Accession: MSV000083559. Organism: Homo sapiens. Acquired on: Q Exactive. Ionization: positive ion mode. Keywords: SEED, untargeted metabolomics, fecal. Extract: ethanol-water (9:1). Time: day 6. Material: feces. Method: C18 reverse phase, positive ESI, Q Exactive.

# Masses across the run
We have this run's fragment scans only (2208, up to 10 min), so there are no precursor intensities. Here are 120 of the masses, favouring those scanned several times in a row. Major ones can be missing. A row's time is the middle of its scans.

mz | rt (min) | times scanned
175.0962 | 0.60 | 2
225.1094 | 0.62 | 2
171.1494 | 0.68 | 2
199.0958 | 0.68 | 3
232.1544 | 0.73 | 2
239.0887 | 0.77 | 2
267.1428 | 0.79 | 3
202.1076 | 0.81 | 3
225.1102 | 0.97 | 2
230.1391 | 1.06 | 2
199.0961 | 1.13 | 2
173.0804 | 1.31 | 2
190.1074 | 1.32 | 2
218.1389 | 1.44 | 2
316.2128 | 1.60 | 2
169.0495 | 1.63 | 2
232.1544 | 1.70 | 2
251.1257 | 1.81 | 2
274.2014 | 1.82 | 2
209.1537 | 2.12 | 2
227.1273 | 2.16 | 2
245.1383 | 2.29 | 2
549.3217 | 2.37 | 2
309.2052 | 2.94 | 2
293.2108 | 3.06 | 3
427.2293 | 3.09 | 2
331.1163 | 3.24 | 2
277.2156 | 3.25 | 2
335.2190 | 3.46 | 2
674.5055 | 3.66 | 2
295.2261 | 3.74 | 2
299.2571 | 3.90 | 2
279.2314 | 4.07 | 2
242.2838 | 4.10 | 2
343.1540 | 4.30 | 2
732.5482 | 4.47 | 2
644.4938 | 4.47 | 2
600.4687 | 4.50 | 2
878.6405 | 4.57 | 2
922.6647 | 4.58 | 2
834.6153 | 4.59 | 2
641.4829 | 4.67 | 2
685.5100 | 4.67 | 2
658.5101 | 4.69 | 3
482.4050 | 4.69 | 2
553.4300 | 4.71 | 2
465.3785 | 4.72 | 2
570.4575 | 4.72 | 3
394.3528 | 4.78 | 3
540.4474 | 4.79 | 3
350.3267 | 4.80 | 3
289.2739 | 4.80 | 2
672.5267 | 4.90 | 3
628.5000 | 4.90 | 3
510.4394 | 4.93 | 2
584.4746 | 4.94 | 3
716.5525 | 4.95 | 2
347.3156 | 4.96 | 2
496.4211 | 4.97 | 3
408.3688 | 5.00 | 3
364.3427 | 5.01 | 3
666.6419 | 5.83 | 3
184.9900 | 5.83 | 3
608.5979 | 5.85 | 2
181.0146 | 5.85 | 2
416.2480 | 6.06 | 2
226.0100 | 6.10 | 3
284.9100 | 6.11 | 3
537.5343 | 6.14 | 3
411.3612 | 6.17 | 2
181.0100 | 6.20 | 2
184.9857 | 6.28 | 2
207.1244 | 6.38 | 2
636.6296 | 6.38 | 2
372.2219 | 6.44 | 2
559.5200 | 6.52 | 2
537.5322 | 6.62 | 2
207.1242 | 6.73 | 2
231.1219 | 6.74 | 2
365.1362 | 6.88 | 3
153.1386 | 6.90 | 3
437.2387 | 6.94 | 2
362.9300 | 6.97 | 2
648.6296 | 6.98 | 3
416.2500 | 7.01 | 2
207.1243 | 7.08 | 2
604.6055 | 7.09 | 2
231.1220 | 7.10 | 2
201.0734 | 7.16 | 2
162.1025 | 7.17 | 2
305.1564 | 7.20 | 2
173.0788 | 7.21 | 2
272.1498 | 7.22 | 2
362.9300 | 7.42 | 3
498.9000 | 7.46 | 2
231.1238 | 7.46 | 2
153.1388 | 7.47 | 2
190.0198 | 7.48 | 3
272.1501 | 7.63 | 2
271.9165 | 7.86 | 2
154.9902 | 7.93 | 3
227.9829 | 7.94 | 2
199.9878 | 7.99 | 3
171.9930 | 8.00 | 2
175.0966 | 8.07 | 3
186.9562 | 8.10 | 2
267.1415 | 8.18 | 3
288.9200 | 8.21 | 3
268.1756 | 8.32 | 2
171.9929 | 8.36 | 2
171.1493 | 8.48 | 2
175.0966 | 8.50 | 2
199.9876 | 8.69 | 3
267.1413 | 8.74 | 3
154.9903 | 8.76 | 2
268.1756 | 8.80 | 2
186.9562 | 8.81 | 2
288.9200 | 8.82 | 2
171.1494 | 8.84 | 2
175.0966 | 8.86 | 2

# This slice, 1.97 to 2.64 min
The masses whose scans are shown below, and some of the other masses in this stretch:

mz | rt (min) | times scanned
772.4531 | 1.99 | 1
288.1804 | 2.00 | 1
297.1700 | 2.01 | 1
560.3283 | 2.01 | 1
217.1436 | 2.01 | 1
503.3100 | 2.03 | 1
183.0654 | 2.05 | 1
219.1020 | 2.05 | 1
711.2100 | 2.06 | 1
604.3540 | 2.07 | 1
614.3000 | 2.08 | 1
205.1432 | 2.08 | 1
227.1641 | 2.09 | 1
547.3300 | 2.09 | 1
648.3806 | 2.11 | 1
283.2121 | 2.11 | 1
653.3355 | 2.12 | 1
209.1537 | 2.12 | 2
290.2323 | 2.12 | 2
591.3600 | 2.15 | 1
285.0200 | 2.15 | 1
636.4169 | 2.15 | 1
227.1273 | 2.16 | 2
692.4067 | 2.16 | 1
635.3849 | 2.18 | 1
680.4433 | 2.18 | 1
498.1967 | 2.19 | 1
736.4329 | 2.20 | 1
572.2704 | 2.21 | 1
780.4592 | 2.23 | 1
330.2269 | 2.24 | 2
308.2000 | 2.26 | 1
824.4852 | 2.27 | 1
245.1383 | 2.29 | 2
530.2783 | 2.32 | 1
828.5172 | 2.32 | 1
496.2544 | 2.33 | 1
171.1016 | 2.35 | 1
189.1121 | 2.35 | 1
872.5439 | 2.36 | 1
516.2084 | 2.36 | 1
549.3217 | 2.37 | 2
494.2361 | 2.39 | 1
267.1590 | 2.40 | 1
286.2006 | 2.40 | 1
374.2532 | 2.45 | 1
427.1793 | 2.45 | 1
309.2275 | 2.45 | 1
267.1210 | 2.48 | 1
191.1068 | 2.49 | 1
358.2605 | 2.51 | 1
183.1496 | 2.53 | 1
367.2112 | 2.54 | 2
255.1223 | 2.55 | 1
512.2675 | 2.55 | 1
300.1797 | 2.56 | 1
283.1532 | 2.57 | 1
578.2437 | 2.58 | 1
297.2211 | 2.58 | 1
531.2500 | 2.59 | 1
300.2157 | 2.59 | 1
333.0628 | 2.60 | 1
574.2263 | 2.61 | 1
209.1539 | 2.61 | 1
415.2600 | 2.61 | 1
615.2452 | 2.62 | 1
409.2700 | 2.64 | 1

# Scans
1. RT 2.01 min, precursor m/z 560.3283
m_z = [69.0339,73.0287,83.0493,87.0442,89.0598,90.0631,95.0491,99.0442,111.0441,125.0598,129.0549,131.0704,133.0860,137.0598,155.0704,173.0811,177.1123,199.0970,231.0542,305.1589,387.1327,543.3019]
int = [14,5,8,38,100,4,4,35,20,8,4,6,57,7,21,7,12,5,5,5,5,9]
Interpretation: Likely formula C24H46O13 ([M+NH4]+, ion C24H50NO13+). Estimated probability 0.98.
Peak assignments:
  543.3019: C24H47O13+ loss of NH3
  305.1589: C14H25O7+
  199.0970: C10H15O4+
  177.1123: C8H17O4+
  173.0811: C8H13O4+
  155.0704: C8H11O3+
  137.0598: C8H9O2+
  131.0704: C6H11O3+
  129.0549: C6H9O3+
  125.0598: C7H9O2+
  111.0441: C6H7O2+
  99.0442: C5H7O2+
  95.0491: C6H7O+
  89.0598: C4H9O2+
  87.0442: C4H7O2+
  83.0493: C5H7O+
  73.0287: C3H5O2+
  69.0339: C4H5O+

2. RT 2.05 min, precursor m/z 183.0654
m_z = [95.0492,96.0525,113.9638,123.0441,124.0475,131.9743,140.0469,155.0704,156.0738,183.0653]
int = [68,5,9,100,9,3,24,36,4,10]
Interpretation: Level 2: Syringaldehyde | C9H10O4 | [M+H]+ | COc1cc(C=O)cc(OC)c1O.
Peak assignments:
  183.0653: precursor
  155.0704: C8H11O3+ loss of CO
  140.0469: C7H8O3+•
  123.0441: C7H7O2+ loss of C2H4O2
  95.0492: C6H7O+ loss of C3H4O3

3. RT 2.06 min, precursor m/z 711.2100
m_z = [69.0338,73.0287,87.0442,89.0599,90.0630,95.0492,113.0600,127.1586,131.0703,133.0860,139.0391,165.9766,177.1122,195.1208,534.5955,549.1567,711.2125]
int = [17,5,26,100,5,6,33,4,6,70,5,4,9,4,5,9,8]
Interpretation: Likely formula C30H40O18 ([M+Na]+, ion C30H40NaO18+). Estimated probability 0.93.
Chance of each structure for C30H40O18 [M+Na]+:
  COc1cc(OC2OC(COC(=O)c3cc(OC)c(OC4OC(CO)C(O)C(O)C4O)c(OC)c3)C(O)C(O)C2O)cc(OC)c1OC (in silico) 7%
  COc1cc(C(=O)OCC2OC(Oc3c(OC)cc(CO)cc3OC)C(O)C(O)C2O)cc(OC)c1OC1OC(CO)C(O)C(O)C1O (in silico) 7%
  other 86%
Peak assignments:
  711.2125: precursor
  549.1567: C24H30NaO13+
  177.1122: C8H17O4+
  139.0391: C7H7O3+
  131.0703: C6H11O3+
  113.0600: C6H9O2+
  95.0492: C6H7O+
  89.0599: C4H9O2+
  87.0442: C4H7O2+
  73.0287: C3H5O2+
  69.0338: C4H5O+

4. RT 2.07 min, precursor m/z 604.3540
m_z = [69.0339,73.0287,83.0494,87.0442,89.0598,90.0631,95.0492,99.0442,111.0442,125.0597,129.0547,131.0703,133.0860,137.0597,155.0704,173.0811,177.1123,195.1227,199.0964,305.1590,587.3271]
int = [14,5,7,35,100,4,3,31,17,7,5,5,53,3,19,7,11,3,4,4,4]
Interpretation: Likely formula C26H50O14 ([M+NH4]+, ion C26H54NO14+). Estimated probability 0.96.
Peak assignments:
  587.3271: C26H51O14+ loss of NH3
  305.1590: C14H25O7+
  199.0964: C10H15O4+
  177.1123: C8H17O4+
  173.0811: C8H13O4+
  155.0704: C8H11O3+
  131.0703: C6H11O3+
  129.0547: C6H9O3+
  125.0597: C7H9O2+
  111.0442: C6H7O2+
  99.0442: C5H7O2+
  89.0598: C4H9O2+
  87.0442: C4H7O2+
  83.0494: C5H7O+
  73.0287: C3H5O2+
  69.0339: C4H5O+

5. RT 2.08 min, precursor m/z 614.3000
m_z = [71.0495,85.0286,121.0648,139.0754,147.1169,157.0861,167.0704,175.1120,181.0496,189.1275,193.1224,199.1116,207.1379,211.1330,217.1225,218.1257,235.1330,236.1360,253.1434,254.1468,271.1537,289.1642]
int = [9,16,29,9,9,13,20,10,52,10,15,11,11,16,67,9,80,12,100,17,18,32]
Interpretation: Likely formula C26H44O15 ([M+NH4]+, ion C26H48NO15+). Estimated probability 0.99.
Peak assignments:
  289.1642: C14H25O6+
  271.1537: C14H23O5+
  253.1434: C14H21O4+
  235.1330: C14H19O3+
  217.1225: C14H17O2+
  211.1330: C12H19O3+
  207.1379: C13H19O2+
  199.1116: C14H15O+
  193.1224: C12H17O2+
  189.1275: C13H17O+
  181.0496: C9H9O4+
  175.1120: C12H15O+
  167.0704: C9H11O3+
  157.0861: C8H13O3+
  147.1169: C11H15+
  139.0754: C8H11O2+
  121.0648: C8H9O+
  85.0286: C4H5O2+
  71.0495: C4H7O+

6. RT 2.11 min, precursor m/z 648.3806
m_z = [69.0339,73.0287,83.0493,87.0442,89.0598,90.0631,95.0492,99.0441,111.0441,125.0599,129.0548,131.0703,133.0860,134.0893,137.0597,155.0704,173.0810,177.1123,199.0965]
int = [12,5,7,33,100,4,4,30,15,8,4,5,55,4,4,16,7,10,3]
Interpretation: Likely formula C28H54O15 ([M+NH4]+, ion C28H58NO15+). Estimated probability 0.96.
Chance of each structure for C28H54O15 [M+NH4]+:
  OCCOCCOCCOCCOCCOCCOC1COC2C(OCCOCCOCCOCCOCCO)COC12 (in silico) 14%
  other 86%
Peak assignments:
  177.1123: C8H17O4+
  173.0810: C8H13O4+
  155.0704: C8H11O3+
  137.0597: C8H9O2+
  131.0703: C6H11O3+
  125.0599: C7H9O2+
  111.0441: C6H7O2+
  99.0441: C5H7O2+
  89.0598: C4H9O2+
  87.0442: C4H7O2+
  83.0493: C5H7O+
  73.0287: C3H5O2+
  69.0339: C4H5O+

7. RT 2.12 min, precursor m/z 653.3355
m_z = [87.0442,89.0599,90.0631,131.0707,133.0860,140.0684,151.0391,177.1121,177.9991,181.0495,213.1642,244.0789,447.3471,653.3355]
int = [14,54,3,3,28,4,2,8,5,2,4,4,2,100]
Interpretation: Comes out with scan 6, and together they fit one molecule, C28H54O15, as [M+NH4]+ there and [M+Na]+ here. So this ion is probably C28H54NaO15+.
Peak assignments:
  653.3355: precursor
  213.1642: C16H21+
  177.1121: C8H17O4+
  131.0707: C6H11O3+
  89.0599: C4H9O2+
  87.0442: C4H7O2+

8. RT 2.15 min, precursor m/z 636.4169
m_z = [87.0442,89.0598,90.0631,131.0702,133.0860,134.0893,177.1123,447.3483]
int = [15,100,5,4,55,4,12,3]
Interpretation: Likely formula C28H58O14 ([M+NH4]+, ion C28H62NO14+). Estimated probability 0.94.
Chance of each structure for C28H58O14 [M+NH4]+:
  CCOCCOCCOCCOCCOCCOCCOCCOCCOCCOCCOCCOCCOCCO 19%
  OCCOCCOCCOCCOCCOCCOCCCCOCCOCCOCCOCCOCCOCCO (in silico) 13%
  other 68%
Peak assignments:
  177.1123: C8H17O4+
  131.0702: C6H11O3+
  89.0598: C4H9O2+
  87.0442: C4H7O2+

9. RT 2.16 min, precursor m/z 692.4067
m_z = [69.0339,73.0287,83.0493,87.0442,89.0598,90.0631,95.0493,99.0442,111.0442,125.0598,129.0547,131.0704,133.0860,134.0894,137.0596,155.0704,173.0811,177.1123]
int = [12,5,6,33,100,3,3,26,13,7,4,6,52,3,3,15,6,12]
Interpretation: Likely formula C30H58O16 ([M+NH4]+, ion C30H62NO16+). Estimated probability 0.98.
Peak assignments:
  177.1123: C8H17O4+
  173.0811: C8H13O4+
  155.0704: C8H11O3+
  131.0704: C6H11O3+
  125.0598: C7H9O2+
  111.0442: C6H7O2+
  99.0442: C5H7O2+
  89.0598: C4H9O2+
  87.0442: C4H7O2+
  83.0493: C5H7O+
  73.0287: C3H5O2+
  69.0339: C4H5O+

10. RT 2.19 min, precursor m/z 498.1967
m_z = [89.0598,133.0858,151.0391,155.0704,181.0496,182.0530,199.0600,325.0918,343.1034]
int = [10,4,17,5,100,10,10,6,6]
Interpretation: Likely formula C23H28O11 ([M+NH4]+, ion C23H32NO11+). Estimated probability 0.97.
Chance of each structure for C23H28O11 [M+NH4]+:
  COc1cc(C(=O)OCC2OC(Oc3cc(C)c(O)cc3C)C(O)C(O)C2O)cc(OC)c1O 7%
  COc1cc(C(=O)OCC2OC(OCCc3ccc(O)cc3)C(O)C(O)C2O)cc(OC)c1O 3%
  other 90%
Peak assignments:
  343.1034: C15H19O9+
  325.0918: C15H17O8+
  199.0600: C9H11O5+
  181.0496: C9H9O4+
  155.0704: C8H11O3+
  151.0391: C8H7O3+
  89.0598: C4H9O2+

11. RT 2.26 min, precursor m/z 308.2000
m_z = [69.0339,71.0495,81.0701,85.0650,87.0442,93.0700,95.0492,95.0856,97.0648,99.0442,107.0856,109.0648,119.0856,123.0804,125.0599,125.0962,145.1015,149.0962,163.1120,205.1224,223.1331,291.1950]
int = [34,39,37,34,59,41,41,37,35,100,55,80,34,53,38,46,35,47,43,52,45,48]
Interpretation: Fragments with one fitting formula: 145.1015 C11H13+, 119.0856 C9H11+, 107.0856 C8H11+, 95.0856 C7H11+, 93.0700 C7H9+, 87.0442 C4H7O2+, 81.0701 C6H9+. No confident formula. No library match.

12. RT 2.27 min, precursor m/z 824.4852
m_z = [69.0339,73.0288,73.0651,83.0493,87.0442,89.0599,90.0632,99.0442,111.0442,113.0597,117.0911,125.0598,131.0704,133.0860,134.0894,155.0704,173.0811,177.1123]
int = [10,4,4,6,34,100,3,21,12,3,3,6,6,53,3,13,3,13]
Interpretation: Tentative composition C36H74NO19+. Estimated probability 0.59.
Chance of each structure for C36H70O19 [M+NH4]+:
  OCCOCCOCCOCCOCCOCCOCCOCCOC1COC2C(OCCOCCOCCOCCOCCOCCOCCO)COC12 (in silico) 9%
  OCCOCCOCCOCCOCCOCCOCCOCCOCCOC1COC2C(OCCOCCOCCOCCOCCOCCO)COC12 (in silico) 3%
  other 88%
Peak assignments:
  177.1123: C8H17O4+
  155.0704: C8H11O3+
  131.0704: C6H11O3+
  125.0598: C7H9O2+
  111.0442: C6H7O2+
  99.0442: C5H7O2+
  89.0599: C4H9O2+
  87.0442: C4H7O2+
  83.0493: C5H7O+
  73.0288: C3H5O2+
  69.0339: C4H5O+

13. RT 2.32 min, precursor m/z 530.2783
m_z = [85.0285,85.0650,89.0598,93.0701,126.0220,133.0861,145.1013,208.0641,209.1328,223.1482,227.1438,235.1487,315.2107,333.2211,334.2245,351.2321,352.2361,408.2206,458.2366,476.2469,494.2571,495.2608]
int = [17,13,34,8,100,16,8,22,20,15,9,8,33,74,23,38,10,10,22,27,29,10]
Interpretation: Likely formula C26H43NO8S ([M+H]+, ion C26H44NO8S+). Estimated probability 0.91.
Chance of each structure for C26H43NO8S [M+H]+:
  CC(CCC(=O)NCCS(=O)(=O)O)C1CCC2C3C(O)C(O)C4CC(=O)CCC4(C)C3CC(O)C12C 13%
  other 87%
Peak assignments:
  494.2571: C26H40NO6S+ loss of 2 H2O
  476.2469: C26H38NO5S+ loss of 3 H2O
  458.2366: C26H36NO4S+
  408.2206: C22H34NO4S+
  351.2321: C24H31O2+
  333.2211: C24H29O+
  315.2107: C24H27+
  235.1487: C18H19+
  227.1438: C16H19O+
  223.1482: C17H19+
  209.1328: C16H17+
  208.0641: C7H14NO4S+
  145.1013: C11H13+
  126.0220: C2H8NO3S+
  93.0701: C7H9+
  89.0598: C4H9O2+
  85.0650: C5H9O+
  85.0285: C4H5O2+

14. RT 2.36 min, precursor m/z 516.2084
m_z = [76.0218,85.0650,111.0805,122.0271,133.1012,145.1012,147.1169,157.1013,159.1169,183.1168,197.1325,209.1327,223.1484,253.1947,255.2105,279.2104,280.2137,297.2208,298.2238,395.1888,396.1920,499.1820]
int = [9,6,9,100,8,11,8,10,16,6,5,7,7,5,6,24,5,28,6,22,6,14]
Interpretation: Likely formula C24H37NO7S2 ([M+H]+, ion C24H38NO7S2+). Estimated probability 0.71.
Chance of each structure for C24H37NO7S2 [M+H]+:
  CC(=O)C1C(SCC(N)C(=O)O)CC2C3CC=C4CC(OS(=O)(=O)O)CCC4(C)C3CCC21C (in silico) 15%
  other 85%
Peak assignments:
  499.1820: C24H35O7S2+ loss of NH3
  395.1888: C21H31O5S+
  297.2208: C21H29O+
  279.2104: C21H27+
  255.2105: C19H27+
  253.1947: C19H25+
  223.1484: C17H19+
  209.1327: C16H17+
  197.1325: C15H17+
  183.1168: C14H15+
  159.1169: C12H15+
  157.1013: C12H13+
  147.1169: C11H15+
  145.1012: C11H13+
  122.0271: C3H8NO2S+
  111.0805: C7H11O+
  85.0650: C5H9O+
  76.0218: C2H6NS+

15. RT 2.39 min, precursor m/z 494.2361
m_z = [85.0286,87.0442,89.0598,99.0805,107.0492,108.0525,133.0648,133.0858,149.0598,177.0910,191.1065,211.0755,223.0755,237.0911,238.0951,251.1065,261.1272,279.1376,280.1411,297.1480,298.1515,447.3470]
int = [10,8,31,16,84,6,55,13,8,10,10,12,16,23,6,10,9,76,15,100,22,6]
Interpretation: Likely formula C25H32O9 ([M+NH4]+, ion C25H36NO9+). Estimated probability 0.97.
Peak assignments:
  297.1480: C19H21O3+
  261.1272: C19H17O+
  251.1065: C17H15O2+
  237.0911: C16H13O2+
  223.0755: C15H11O2+
  211.0755: C14H11O2+
  191.1065: C12H15O2+
  177.0910: C11H13O2+
  149.0598: C9H9O2+
  133.0648: C9H9O+
  107.0492: C7H7O+
  99.0805: C6H11O+
  89.0598: C4H9O2+
  87.0442: C4H7O2+
  85.0286: C4H5O2+

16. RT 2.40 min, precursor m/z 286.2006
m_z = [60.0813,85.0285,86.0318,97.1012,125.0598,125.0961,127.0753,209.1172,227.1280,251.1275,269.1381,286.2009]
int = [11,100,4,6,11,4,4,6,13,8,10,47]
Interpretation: CAR 8:1, C15H27NO4, [M+H]+; acylcarnitine by its class-specific fragments.
Peak assignments:
  286.2009: precursor
  227.1280: C12H19O4+ loss of C3H9N
  209.1172: C12H17O3+
  125.0961: C8H13O+
  125.0598: C7H9O2+
  97.1012: C7H13+
  85.0285: C4H5O2+
  60.0813: C3H10N+

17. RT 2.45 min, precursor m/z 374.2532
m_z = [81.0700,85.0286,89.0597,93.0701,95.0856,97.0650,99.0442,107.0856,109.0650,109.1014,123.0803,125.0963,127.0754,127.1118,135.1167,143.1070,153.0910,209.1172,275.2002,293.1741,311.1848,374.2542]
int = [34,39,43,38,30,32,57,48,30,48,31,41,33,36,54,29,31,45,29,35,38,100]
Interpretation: [M+H]+ of CAR 12:1;O2, C19H35NO6 (rule-based lipid annotation).
Peak assignments:
  374.2542: precursor
  311.1848: C17H27O5+
  293.1741: C17H25O4+
  275.2002: C18H27O2+
  153.0910: C9H13O2+
  143.1070: C8H15O2+
  135.1167: C10H15+
  127.1118: C8H15O+
  127.0754: C7H11O2+
  125.0963: C8H13O+
  123.0803: C8H11O+
  109.1014: C8H13+
  109.0650: C7H9O+
  107.0856: C8H11+
  99.0442: C5H7O2+
  97.0650: C6H9O+
  95.0856: C7H11+
  93.0701: C7H9+
  89.0597: C4H9O2+
  85.0286: C4H5O2+
  81.0700: C6H9+

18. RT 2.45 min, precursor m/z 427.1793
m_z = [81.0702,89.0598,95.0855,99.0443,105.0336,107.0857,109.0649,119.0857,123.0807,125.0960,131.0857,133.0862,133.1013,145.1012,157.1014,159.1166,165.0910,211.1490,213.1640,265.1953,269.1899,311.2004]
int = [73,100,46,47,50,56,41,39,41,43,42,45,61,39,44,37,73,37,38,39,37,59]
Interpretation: Fragments with one fitting formula: 159.1166 C12H15+, 157.1014 C12H13+, 145.1012 C11H13+, 131.0857 C10H11+, 119.0857 C9H11+, 107.0857 C8H11+, 95.0855 C7H11+, 89.0598 C4H9O2+, 81.0702 C6H9+. Possible markers: 89.0598 (polyethylene glycol unit). Ranked ion formulas (unconfirmed): C21H31O7S+ 0.09. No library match.

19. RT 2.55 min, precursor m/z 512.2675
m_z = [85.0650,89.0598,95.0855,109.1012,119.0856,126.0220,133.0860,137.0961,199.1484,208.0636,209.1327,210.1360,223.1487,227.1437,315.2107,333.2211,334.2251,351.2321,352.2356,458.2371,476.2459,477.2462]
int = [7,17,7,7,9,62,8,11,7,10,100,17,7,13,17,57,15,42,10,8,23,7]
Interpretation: Composition C26H42NO7S+; not identified further. Estimated probability 0.99.
Chance of each structure for C26H41NO7S [M+H]+:
  CC(CCC(=O)NCCS(=O)(=O)O)C1CCC2C3C(O)CC4=CC(=O)CCC4(C)C3CC(O)C12C (in silico) 8%
  CC(CCC(=O)NCCS(=O)(=O)O)C1CC(=O)C2=C3CCC4CC(O)CCC4(C)C3CC(O)C21C (in silico) 3%
  other 89%
Peak assignments:
  476.2459: C26H38NO5S+ loss of 2 H2O
  458.2371: C26H36NO4S+ loss of 3 H2O
  351.2321: C24H31O2+
  333.2211: C24H29O+
  315.2107: C24H27+
  227.1437: C16H19O+
  223.1487: C17H19+
  209.1327: C16H17+
  208.0636: C7H14NO4S+
  199.1484: C15H19+
  137.0961: C9H13O+
  126.0220: C2H8NO3S+
  119.0856: C9H11+
  109.1012: C8H13+
  95.0855: C7H11+
  85.0650: C5H9O+

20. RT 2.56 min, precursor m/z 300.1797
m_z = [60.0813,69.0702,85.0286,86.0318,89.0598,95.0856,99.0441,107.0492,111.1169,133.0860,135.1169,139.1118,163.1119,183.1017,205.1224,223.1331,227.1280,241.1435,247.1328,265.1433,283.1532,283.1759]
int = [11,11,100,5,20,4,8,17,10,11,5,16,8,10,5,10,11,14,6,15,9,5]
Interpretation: CAR 8:2;O, C15H25NO5, [M+H]+; acylcarnitine by its class-specific fragments.
Peak assignments:
  283.1532: C15H23O5+ loss of NH3
  265.1433: C15H21O4+ loss of H2O + NH3
  247.1328: C15H19O3+ loss of 2 H2O + NH3
  241.1435: C13H21O4+ loss of C2H5NO
  227.1280: C12H19O4+ loss of C3H7NO
  223.1331: C13H19O3+ loss of C2H7NO2
  205.1224: C13H17O2+
  183.1017: C10H15O3+
  163.1119: C11H15O+
  139.1118: C9H15O+
  135.1169: C10H15+
  111.1169: C8H15+
  107.0492: C7H7O+
  99.0441: C5H7O2+
  89.0598: C4H9O2+
  85.0286: C4H5O2+
  69.0702: C5H9+
  60.0813: C3H10N+

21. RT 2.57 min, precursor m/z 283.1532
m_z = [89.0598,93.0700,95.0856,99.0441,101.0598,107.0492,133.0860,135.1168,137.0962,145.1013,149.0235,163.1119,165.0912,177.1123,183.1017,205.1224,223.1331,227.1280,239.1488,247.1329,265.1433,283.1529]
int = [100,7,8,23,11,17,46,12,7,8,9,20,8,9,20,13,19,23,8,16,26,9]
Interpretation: Elutes with scan 20, and together they fit one molecule, C15H25NO5, as [M+H]+ there and [M+H-NH3]+ here. The ion is then C15H23O5+.
Peak assignments:
  283.1529: precursor
  265.1433: C15H21O4+ loss of H2O
  247.1329: C15H19O3+ loss of 2 H2O
  227.1280: C12H19O4+ loss of C3H4O
  223.1331: C13H19O3+ loss of C2H4O2
  205.1224: C13H17O2+ loss of C2H6O3
  183.1017: C10H15O3+
  177.1123: C8H17O4+
  165.0912: C10H13O2+
  163.1119: C11H15O+
  149.0235: C8H5O3+
  145.1013: C11H13+
  137.0962: C9H13O+
  135.1168: C10H15+
  107.0492: C7H7O+
  101.0598: C5H9O2+
  99.0441: C5H7O2+
  95.0856: C7H11+
  93.0700: C7H9+
  89.0598: C4H9O2+

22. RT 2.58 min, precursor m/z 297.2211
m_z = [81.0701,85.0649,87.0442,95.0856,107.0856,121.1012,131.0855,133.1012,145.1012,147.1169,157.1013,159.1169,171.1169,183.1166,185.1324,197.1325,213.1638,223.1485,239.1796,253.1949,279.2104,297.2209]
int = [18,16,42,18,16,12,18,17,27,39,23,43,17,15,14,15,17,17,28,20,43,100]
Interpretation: Composition C21H29O+; not identified further. Estimated probability 1.00.
Chance of each structure:
  CC(=O)C1CCC2C3=CC=C4C=CCCC4(C)C3CCC12C as [M+H]+ 11%
  CC(=O)C1CCC2=C3CC=C4CC(O)CCC4(C)C3CCC21C as [M+H-H2O]+ 9%
  CC(=O)C1CCC2C3C=CC4=CCCCC4(C)C3CC(O)C12C as [M+H-H2O]+ 3%
  other 77%
Peak assignments:
  297.2209: precursor
  279.2104: C21H27+ loss of H2O
  253.1949: C19H25+ loss of C2H4O
  239.1796: C18H23+ loss of C3H6O
  223.1485: C17H19+ loss of C4H10O
  213.1638: C16H21+ loss of C5H8O
  197.1325: C15H17+
  185.1324: C14H17+
  183.1166: C14H15+
  171.1169: C13H15+
  159.1169: C12H15+
  157.1013: C12H13+
  147.1169: C11H15+
  145.1012: C11H13+
  131.0855: C10H11+
  121.1012: C9H13+
  107.0856: C8H11+
  95.0856: C7H11+
  85.0649: C5H9O+
  81.0701: C6H9+

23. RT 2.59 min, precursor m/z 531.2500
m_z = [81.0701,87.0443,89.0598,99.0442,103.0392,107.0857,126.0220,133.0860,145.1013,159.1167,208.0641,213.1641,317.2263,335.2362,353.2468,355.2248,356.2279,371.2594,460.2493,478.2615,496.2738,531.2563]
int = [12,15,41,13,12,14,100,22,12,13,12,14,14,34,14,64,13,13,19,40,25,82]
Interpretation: Fragments with one fitting formula: 159.1167 C12H15+, 145.1013 C11H13+, 107.0857 C8H11+, 103.0392 C4H7O3+, 89.0598 C4H9O2+, 87.0443 C4H7O2+, 81.0701 C6H9+. Possible markers: 89.0598 (polyethylene glycol unit). No confident formula. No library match.

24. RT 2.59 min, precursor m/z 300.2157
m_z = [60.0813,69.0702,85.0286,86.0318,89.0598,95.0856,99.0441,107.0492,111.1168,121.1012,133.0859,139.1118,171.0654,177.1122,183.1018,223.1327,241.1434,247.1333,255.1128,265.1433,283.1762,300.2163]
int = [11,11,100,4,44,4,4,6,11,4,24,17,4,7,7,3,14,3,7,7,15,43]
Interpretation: Fragments are those of a acylcarnitine. Mass fits CAR 9:1, C16H29NO4, as [M+H]+.
Peak assignments:
  300.2163: precursor
  241.1434: C13H21O4+ loss of C3H9N
  183.1018: C10H15O3+
  171.0654: C8H11O4+
  139.1118: C9H15O+
  111.1168: C8H15+
  107.0492: C7H7O+
  85.0286: C4H5O2+
  69.0702: C5H9+
  60.0813: C3H10N+

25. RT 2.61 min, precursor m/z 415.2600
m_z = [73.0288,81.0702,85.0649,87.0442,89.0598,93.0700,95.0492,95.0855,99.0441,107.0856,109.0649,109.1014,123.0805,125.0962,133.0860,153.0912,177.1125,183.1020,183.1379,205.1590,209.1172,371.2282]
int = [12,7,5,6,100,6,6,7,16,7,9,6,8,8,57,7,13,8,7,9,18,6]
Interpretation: Fragments with one fitting formula: 109.1014 C8H13+, 107.0856 C8H11+, 95.0855 C7H11+, 93.0700 C7H9+, 89.0598 C4H9O2+, 87.0442 C4H7O2+, 81.0702 C6H9+, 73.0288 C3H5O2+. Possible markers: 89.0598 (polyethylene glycol unit). Ranked ion formulas (unconfirmed): C22H40O5P+ 0.35. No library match.

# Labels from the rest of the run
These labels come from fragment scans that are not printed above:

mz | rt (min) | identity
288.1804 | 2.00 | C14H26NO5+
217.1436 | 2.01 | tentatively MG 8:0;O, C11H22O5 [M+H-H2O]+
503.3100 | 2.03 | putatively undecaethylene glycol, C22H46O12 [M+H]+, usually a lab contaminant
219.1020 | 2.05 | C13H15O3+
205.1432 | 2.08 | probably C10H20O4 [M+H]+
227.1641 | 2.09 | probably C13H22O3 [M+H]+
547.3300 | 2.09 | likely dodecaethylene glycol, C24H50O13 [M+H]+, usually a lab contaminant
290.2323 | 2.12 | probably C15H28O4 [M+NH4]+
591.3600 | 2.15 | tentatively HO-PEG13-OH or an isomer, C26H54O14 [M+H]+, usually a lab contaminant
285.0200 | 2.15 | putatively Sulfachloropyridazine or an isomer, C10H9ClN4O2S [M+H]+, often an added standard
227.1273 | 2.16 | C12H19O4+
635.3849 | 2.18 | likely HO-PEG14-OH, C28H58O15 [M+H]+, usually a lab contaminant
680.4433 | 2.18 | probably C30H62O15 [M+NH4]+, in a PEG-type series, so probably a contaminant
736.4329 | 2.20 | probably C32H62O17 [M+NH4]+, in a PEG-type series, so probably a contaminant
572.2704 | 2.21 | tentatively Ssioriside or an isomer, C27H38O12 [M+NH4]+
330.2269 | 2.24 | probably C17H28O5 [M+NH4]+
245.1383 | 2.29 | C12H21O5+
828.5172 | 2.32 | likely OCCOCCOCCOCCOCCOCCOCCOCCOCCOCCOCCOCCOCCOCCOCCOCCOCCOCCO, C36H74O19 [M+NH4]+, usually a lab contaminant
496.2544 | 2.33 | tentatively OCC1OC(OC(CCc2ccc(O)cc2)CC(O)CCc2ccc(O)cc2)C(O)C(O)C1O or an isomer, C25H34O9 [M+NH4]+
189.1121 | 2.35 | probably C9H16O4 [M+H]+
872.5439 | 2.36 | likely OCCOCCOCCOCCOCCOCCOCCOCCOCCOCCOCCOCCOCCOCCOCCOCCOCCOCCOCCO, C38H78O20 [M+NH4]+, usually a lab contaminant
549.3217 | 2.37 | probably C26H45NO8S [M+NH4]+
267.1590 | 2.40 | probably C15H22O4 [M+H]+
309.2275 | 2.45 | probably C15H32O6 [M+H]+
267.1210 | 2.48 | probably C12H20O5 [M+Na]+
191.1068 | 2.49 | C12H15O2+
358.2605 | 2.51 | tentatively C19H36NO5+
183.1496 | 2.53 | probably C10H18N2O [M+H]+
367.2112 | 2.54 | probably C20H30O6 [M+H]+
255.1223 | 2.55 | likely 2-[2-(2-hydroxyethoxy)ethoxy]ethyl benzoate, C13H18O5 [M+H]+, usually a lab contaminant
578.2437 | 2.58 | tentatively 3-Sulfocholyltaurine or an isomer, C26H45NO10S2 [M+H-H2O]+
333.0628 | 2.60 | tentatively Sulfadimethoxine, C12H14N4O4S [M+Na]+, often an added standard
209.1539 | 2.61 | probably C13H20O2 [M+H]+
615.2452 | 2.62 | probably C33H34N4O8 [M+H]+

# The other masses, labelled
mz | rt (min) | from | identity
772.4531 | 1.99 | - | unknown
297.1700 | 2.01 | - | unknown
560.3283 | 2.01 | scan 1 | probably C24H46O13 [M+NH4]+, in a PEG-type series, so probably a contaminant
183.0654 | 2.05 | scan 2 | putatively Syringaldehyde, C9H10O4 [M+H]+
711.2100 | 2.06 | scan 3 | probably C30H40O18 [M+Na]+
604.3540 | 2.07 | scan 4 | probably C26H50O14 [M+NH4]+, in a PEG-type series, so probably a contaminant
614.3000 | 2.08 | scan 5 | probably C26H44O15 [M+NH4]+
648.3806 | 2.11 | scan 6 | probably C28H54O15 [M+NH4]+, in a PEG-type series, so probably a contaminant
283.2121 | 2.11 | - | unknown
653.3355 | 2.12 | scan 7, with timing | probably [M+Na]+ of the molecule that gives 648.3806 (C28H54O15), in a PEG-type series, so probably a contaminant
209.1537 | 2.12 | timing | probably [M+H-H2O]+ of the molecule that gives 227.1641 (C13H22O3)
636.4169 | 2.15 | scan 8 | probably C28H58O14 [M+NH4]+, in a PEG-type series, so probably a contaminant
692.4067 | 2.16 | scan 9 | probably C30H58O16 [M+NH4]+, in a PEG-type series, so probably a contaminant
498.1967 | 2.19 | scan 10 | probably C23H28O11 [M+NH4]+
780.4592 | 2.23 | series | likely a PEG-type polymer or detergent, one of a series with steps of C2H4O
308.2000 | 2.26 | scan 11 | unknown
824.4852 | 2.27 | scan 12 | tentatively C36H74NO19+, in a PEG-type series, so probably a contaminant
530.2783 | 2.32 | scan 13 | probably C26H43NO8S [M+H]+
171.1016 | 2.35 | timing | probably [M+H-H2O]+ of the molecule that gives 189.1121 (C9H16O4)
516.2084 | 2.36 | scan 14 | probably C24H37NO7S2 [M+H]+
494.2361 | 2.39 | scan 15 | probably C25H32O9 [M+NH4]+
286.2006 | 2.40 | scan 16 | CAR 8:1, C15H27NO4 [M+H]+
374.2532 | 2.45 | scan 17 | CAR 12:1;O2, C19H35NO6 [M+H]+
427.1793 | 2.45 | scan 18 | unknown
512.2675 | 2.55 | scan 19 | C26H42NO7S+
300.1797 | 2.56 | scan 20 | CAR 8:2;O, C15H25NO5 [M+H]+
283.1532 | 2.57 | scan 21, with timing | probably [M+H-NH3]+ of the molecule that gives 300.1797 (CAR 8:2;O)
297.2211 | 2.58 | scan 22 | C21H29O+
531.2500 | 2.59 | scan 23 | unknown
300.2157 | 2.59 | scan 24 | CAR 9:1, C16H29NO4 [M+H]+
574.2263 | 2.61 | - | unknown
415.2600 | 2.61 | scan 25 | unknown
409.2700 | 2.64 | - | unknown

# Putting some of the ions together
- At 2.09 min, 2 masses probably come from one molecule, C13H22O3: 227.1641 [M+H]+ and 209.1537 [M+H-H2O]+.
- At 2.11 min, 2 masses probably come from one molecule, C28H54O15, in a PEG-type series, so probably a contaminant: 648.3806 [M+NH4]+ and 653.3355 [M+Na]+.
- At 2.35 min, 2 masses probably come from one molecule, C9H16O4: 189.1121 [M+H]+ and 171.1016 [M+H-H2O]+.
- At 2.56 min, 2 masses probably come from one molecule, CAR 8:2;O (C15H25NO5): 300.1797 [M+H]+ and 283.1532 [M+H-NH3]+.